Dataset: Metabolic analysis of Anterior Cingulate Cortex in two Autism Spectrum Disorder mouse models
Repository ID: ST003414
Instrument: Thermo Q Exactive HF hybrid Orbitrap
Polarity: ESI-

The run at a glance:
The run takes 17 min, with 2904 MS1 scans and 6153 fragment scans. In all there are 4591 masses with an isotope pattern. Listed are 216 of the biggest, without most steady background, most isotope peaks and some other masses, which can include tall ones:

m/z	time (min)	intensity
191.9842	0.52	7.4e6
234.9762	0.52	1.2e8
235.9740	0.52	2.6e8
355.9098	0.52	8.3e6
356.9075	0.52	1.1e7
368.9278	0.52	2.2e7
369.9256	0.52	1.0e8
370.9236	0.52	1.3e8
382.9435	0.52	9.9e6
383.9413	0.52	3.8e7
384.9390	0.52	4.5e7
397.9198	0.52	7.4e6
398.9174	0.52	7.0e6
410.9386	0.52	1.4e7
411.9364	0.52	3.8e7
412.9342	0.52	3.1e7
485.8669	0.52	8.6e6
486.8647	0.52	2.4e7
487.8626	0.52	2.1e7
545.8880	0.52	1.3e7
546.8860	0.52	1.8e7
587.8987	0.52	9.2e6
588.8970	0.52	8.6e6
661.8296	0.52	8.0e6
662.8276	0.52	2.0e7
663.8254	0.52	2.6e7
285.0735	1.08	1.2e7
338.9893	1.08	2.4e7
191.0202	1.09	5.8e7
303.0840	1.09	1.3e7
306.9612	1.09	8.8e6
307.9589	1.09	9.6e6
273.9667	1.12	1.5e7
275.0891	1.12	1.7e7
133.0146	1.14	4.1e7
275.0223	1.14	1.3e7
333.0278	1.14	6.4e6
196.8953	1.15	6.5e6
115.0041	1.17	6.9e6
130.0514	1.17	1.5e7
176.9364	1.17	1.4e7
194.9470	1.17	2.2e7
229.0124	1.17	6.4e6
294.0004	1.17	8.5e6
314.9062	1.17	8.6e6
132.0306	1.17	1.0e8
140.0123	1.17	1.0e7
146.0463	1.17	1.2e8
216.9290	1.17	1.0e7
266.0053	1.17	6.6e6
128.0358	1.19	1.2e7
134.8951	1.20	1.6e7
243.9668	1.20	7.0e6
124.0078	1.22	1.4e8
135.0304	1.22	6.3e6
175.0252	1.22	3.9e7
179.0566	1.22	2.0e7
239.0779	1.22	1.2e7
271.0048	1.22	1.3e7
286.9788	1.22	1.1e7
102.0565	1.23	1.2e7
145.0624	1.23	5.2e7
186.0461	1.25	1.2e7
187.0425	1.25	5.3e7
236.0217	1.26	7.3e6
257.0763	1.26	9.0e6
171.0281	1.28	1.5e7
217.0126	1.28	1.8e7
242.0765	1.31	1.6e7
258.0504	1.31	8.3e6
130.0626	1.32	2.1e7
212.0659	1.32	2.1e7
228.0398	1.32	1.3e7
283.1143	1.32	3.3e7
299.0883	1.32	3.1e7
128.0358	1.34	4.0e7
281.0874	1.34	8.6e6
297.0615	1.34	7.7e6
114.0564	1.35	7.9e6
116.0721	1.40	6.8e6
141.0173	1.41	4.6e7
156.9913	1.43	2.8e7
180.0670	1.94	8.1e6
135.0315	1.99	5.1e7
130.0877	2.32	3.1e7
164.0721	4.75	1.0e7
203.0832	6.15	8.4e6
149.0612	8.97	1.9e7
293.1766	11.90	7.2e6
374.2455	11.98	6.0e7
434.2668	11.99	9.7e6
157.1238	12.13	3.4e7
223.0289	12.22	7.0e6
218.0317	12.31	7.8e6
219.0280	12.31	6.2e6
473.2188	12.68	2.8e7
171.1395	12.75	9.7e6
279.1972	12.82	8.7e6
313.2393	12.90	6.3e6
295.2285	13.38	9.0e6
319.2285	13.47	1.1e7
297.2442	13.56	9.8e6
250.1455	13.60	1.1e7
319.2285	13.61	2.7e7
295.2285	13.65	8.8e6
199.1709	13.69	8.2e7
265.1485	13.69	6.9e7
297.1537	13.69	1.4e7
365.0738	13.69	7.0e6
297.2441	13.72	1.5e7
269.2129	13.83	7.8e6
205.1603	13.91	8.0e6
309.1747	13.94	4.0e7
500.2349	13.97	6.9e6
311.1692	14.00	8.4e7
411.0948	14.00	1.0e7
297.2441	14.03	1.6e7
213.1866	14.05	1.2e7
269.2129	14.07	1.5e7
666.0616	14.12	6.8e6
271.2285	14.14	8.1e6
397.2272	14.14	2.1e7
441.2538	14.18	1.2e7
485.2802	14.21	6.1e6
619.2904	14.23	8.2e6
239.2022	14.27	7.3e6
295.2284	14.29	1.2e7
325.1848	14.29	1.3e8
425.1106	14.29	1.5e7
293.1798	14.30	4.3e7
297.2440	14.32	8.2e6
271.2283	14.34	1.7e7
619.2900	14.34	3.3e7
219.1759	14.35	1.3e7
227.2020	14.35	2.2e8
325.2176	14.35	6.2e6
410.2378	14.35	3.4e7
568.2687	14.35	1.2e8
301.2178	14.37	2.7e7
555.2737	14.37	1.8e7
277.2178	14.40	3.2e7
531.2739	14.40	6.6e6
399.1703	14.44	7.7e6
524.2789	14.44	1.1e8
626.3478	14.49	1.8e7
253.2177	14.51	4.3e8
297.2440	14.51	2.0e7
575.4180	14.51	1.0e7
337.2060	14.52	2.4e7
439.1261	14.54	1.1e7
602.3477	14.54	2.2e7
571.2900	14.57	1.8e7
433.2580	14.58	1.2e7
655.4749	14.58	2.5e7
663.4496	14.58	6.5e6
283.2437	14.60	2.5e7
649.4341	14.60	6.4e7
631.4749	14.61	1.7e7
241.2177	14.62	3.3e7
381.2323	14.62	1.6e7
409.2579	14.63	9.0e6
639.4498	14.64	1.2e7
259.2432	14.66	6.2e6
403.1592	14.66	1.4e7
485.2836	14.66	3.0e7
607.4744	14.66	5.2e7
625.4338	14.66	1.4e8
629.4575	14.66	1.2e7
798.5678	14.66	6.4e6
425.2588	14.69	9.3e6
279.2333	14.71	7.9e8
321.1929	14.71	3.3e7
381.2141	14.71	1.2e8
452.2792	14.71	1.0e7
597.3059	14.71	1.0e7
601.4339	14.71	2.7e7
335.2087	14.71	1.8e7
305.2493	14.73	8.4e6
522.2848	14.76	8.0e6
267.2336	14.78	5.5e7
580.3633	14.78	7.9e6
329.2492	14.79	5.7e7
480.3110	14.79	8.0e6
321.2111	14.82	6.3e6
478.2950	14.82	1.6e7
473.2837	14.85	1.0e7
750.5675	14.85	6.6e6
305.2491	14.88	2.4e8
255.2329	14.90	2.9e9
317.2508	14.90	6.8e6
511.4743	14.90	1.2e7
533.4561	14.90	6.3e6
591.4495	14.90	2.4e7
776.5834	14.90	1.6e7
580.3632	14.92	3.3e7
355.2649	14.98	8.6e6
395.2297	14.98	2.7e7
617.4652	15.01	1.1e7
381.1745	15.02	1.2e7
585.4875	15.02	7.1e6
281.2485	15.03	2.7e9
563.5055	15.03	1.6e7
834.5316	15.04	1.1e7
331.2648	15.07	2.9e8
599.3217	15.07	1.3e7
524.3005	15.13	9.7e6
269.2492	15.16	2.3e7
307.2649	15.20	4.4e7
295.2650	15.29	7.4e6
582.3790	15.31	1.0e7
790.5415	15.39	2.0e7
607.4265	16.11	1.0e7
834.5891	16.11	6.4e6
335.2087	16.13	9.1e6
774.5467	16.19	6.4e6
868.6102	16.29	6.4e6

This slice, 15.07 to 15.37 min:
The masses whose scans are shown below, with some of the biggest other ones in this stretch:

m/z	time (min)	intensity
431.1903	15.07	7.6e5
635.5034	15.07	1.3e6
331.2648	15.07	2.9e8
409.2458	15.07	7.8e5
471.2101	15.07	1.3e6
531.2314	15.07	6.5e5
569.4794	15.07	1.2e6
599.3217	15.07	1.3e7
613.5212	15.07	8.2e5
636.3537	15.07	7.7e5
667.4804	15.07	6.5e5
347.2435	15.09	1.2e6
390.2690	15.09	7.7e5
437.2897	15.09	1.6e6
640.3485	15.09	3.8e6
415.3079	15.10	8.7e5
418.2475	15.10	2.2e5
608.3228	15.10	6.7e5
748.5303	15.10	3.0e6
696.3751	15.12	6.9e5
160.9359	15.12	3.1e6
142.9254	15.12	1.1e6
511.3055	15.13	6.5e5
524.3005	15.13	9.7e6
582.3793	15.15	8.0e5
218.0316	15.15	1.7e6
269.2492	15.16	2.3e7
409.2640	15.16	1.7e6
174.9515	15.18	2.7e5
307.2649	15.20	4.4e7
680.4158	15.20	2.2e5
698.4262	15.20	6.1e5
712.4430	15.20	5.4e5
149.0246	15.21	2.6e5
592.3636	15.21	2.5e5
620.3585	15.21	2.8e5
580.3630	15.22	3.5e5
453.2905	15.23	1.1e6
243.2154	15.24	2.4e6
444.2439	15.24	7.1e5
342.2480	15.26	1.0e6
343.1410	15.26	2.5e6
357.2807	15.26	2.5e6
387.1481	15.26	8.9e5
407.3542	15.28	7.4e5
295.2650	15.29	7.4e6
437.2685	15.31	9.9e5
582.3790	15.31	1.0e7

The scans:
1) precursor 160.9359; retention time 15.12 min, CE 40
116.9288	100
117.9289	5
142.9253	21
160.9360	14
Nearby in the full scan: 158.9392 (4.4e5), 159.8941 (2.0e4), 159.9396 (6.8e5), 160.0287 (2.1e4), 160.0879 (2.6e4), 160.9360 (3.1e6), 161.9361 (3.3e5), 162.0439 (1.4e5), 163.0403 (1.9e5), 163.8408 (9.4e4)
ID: Likely inorganic or metal-containing ion.

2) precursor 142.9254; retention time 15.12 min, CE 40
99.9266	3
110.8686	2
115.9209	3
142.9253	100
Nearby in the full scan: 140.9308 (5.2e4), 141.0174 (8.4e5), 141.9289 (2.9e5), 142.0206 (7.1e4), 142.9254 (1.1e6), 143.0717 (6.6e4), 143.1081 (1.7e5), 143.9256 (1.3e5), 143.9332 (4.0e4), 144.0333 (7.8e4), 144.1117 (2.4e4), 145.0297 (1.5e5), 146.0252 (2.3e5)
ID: Tentative composition C3BrN2-. A better scan would help confirm this.

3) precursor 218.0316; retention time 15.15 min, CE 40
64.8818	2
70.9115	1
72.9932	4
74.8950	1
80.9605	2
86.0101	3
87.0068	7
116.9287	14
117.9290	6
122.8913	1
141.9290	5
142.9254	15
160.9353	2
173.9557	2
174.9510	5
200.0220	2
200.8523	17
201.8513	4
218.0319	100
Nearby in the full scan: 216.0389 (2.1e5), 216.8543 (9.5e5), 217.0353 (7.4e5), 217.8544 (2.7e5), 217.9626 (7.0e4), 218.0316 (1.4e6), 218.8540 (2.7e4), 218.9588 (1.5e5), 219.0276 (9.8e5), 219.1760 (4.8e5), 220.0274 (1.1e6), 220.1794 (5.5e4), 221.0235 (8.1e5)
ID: Likely inorganic or metal-containing ion.

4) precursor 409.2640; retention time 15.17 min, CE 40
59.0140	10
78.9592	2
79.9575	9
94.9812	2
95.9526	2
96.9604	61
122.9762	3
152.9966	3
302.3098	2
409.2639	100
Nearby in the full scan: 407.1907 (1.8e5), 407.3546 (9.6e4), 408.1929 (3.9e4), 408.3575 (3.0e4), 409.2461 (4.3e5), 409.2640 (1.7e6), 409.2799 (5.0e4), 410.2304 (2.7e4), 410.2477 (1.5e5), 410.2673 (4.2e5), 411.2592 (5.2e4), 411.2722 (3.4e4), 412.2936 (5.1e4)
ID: Tentatively 2-(2-hexadecoxyethoxy)ethyl hydrogen sulfate, CCCCCCCCCCCCCCCCOCCOCCOS(=O)(=O)O or a related isomer (C20H42O6S, [M-H]-). Class: Organic sulfuric acids and derivatives.
Annotated peaks: 409.2639 precursor | 122.9762 C2H3O4S- | 96.9604 HO4S- | 59.0140 C2H3O2-

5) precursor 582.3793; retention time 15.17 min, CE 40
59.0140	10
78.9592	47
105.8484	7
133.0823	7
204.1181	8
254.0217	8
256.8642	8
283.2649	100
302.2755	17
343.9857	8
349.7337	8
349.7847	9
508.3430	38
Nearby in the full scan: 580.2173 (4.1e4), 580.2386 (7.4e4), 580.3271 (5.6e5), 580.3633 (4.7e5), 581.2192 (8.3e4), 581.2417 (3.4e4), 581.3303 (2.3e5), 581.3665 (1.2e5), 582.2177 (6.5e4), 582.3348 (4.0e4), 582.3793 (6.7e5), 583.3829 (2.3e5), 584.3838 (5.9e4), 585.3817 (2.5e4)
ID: A weak lead: LPC 18:0, C26H54NO7P, [M+CH3COO]-.
Annotated peaks: 508.3430 C25H51NO7P- loss of C3H6O2 | 283.2649 C18H35O2- | 78.9592 O3P- | 59.0140 C2H3O2-

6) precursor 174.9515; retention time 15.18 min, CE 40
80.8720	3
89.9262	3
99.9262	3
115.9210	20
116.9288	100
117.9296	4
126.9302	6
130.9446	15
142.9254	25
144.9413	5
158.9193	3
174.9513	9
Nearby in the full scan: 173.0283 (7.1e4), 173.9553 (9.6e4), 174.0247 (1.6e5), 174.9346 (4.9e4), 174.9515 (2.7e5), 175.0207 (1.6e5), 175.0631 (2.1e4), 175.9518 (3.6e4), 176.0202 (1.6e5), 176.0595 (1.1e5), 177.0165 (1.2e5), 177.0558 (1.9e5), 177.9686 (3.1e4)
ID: Likely inorganic or metal-containing ion.

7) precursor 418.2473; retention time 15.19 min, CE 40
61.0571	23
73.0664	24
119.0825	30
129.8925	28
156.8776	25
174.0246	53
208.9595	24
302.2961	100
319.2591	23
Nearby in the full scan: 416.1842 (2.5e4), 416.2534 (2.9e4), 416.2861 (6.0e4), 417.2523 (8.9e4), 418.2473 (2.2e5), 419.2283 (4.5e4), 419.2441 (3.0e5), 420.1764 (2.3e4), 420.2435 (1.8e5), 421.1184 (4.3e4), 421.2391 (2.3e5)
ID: Unassigned.

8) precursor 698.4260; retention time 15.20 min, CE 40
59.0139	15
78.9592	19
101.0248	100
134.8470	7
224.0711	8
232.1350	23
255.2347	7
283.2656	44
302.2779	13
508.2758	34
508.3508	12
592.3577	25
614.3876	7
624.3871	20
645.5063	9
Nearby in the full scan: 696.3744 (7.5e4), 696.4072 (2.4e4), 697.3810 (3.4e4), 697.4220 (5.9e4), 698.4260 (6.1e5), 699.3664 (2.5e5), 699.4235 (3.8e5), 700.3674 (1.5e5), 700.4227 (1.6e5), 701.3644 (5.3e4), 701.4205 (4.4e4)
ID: Not annotated.

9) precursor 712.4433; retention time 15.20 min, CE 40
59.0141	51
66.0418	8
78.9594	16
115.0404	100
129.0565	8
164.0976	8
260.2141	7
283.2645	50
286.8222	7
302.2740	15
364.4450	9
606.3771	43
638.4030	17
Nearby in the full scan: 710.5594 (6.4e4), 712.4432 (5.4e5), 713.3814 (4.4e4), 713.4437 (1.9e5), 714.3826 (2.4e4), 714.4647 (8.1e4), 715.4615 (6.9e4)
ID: No annotation.

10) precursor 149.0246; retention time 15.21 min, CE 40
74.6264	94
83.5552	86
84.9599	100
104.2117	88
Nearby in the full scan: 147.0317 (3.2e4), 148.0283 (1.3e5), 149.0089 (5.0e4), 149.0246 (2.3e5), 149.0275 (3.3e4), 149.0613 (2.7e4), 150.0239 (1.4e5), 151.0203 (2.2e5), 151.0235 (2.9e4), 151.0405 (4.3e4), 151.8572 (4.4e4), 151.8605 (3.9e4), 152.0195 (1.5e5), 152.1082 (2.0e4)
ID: Tentative composition C8H5O3-. A better scan would help confirm this. Some main peaks are unassigned, so the spectrum may be mixed.

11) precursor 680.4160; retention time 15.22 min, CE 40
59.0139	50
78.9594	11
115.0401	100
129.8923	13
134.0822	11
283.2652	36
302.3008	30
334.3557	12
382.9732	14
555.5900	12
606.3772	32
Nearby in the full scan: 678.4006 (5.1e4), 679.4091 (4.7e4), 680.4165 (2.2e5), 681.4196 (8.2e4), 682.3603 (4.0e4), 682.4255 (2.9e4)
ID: A weak lead: PC 23:1;O, C31H60NO9P, [M+CH3COO]-. Another ion of the same compound would help confirm this.
Annotated peaks: 283.2652 C18H35O2- | 134.0822 C5H12NO3- | 115.0401 C5H7O3- | 78.9594 O3P- | 59.0139 C2H3O2-

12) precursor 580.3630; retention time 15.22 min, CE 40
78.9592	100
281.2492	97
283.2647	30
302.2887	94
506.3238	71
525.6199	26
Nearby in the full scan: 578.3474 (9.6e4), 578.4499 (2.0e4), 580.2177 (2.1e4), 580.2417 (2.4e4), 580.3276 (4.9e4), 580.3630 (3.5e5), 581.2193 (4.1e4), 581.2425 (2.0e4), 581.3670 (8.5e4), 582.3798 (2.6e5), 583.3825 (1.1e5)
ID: Probably LPC 18:1, C26H52NO7P, as [M+CH3COO]-.
Annotated peaks: 283.2647 C18H35O2- | 281.2492 C18H33O2- | 78.9592 O3P-

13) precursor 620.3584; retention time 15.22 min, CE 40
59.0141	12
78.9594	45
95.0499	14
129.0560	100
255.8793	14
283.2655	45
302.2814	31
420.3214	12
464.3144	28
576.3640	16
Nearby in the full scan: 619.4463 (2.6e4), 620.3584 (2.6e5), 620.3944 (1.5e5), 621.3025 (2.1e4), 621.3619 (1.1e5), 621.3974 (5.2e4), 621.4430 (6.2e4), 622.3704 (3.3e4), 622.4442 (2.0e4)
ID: Tentative composition C30H55NO10P-. Another ion of the same compound would help confirm this.
Annotated peaks: 464.3144 C27H44O6-• | 283.2655 C18H35O2- | 129.0560 C6H9O3- | 95.0499 C6H7O- | 78.9594 O3P- | 59.0141 C2H3O2-

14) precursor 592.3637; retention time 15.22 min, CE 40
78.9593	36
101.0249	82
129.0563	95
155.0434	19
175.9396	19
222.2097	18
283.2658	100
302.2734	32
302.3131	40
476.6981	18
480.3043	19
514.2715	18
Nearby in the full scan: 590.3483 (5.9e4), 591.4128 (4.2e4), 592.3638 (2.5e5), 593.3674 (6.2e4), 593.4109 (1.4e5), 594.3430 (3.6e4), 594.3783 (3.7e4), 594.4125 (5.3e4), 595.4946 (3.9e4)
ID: A weak lead: PE 24:1;O, C29H56NO9P, [M-H]-.
Annotated peaks: 514.2715 C26H43O8P-• | 283.2658 C18H35O2- | 129.0563 C6H9O3- | 101.0249 C4H5O3- | 78.9593 O3P-

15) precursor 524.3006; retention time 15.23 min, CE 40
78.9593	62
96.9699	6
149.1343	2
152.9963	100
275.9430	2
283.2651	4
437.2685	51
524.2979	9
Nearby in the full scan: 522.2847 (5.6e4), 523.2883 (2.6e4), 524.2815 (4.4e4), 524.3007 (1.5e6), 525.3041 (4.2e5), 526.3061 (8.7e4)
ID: Probably LPS 18:0, C24H48NO9P, as [M-H]-.
Annotated peaks: 524.2979 precursor | 437.2685 C21H42O7P- loss of C3H5NO2 | 152.9963 C3H6O5P- | 96.9699 H2O4P- | 78.9593 O3P-

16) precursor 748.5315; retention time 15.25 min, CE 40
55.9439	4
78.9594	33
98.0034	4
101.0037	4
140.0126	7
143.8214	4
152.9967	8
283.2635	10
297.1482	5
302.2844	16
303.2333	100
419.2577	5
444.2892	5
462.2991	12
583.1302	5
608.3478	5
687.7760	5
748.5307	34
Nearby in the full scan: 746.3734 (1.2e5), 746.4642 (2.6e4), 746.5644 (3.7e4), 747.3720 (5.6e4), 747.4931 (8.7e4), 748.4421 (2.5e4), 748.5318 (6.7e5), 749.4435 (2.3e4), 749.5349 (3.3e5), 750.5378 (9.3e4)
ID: Ion C43H75NO7P-, likely [M-H]- of C43H76NO7P; structure open. Class: Glycerophospholipids.
Annotated peaks: 748.5307 precursor | 462.2991 C23H45NO6P- | 444.2892 C23H43NO5P- | 419.2577 C21H40O6P- | 303.2333 C20H31O2- | 297.1482 C12H26O6P- | 152.9967 C3H6O5P- | 140.0126 C2H7NO4P- | 78.9594 O3P-

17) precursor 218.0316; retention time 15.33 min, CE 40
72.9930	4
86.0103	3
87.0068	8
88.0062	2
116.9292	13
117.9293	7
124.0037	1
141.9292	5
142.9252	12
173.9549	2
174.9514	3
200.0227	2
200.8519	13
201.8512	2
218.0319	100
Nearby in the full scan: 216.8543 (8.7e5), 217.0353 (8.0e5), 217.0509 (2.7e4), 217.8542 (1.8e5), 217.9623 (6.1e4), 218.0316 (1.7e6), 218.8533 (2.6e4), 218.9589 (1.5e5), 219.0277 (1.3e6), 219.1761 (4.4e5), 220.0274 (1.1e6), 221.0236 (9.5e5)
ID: Likely inorganic or metal-containing ion. A better scan would help confirm this.

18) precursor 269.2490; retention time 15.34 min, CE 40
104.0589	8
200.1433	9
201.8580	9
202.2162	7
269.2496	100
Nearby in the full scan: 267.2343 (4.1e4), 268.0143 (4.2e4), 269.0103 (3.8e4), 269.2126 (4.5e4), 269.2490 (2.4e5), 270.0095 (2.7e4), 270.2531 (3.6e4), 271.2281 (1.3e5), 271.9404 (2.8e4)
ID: Tentative composition C17H33O2-.

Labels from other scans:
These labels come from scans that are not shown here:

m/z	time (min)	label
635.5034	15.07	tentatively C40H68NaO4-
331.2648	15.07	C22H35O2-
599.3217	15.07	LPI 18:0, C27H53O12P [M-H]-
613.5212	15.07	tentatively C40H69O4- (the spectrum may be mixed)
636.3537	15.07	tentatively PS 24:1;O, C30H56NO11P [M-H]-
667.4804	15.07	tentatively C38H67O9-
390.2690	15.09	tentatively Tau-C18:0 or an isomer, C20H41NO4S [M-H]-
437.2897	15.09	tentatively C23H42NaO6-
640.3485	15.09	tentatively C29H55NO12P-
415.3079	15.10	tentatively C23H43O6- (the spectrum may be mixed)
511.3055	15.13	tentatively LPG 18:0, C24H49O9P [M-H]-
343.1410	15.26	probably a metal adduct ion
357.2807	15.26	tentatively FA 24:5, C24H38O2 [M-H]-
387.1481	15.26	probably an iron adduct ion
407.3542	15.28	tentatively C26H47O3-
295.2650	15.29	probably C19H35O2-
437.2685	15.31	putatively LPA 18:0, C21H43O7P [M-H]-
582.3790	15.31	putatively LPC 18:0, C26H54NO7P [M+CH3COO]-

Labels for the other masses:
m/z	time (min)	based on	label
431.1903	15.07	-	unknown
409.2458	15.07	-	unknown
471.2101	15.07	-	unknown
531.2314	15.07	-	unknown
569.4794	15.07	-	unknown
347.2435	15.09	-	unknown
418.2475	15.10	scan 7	unknown
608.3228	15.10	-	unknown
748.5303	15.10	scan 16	probably C43H76NO7P [M-H]-
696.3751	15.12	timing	probably [M+CH3COO]- of the molecule that gives 636.3537 (tentatively PS 24:1;O)
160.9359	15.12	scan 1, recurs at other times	probably an inorganic or metal-containing ion (perhaps background, or a peak's tail)
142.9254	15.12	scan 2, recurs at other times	tentatively C3BrN2- (perhaps background, or a peak's tail)
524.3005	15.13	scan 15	likely LPS 18:0, C24H48NO9P [M-H]-
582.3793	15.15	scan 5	tentatively LPC 18:0, C26H54NO7P [M+CH3COO]-
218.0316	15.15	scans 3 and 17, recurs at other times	probably an inorganic or metal-containing ion (perhaps background, or a peak's tail)
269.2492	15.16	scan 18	tentatively C17H33O2-
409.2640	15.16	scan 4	tentatively 2-(2-hexadecoxyethoxy)ethyl hydrogen sulfate or an isomer, C20H42O6S [M-H]-, usually a lab contaminant
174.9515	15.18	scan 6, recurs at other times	probably an inorganic or metal-containing ion (perhaps background, or a peak's tail)
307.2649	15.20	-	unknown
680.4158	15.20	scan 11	tentatively PC 23:1;O, C31H60NO9P [M+CH3COO]-
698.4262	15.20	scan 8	unknown
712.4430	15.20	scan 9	unknown
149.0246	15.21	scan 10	tentatively C8H5O3- (the spectrum may be mixed)
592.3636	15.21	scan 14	tentatively PE 24:1;O, C29H56NO9P [M-H]-
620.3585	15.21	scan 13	tentatively C30H55NO10P-
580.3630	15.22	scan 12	likely LPC 18:1, C26H52NO7P [M+CH3COO]-
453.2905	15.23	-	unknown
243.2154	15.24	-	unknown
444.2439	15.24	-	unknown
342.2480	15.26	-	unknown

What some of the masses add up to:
- At 15.07 min, 2 masses probably come from one molecule, tentatively PS 24:1;O (C30H56NO11P): 636.3537 [M-H]- and 696.3751 [M+CH3COO]-.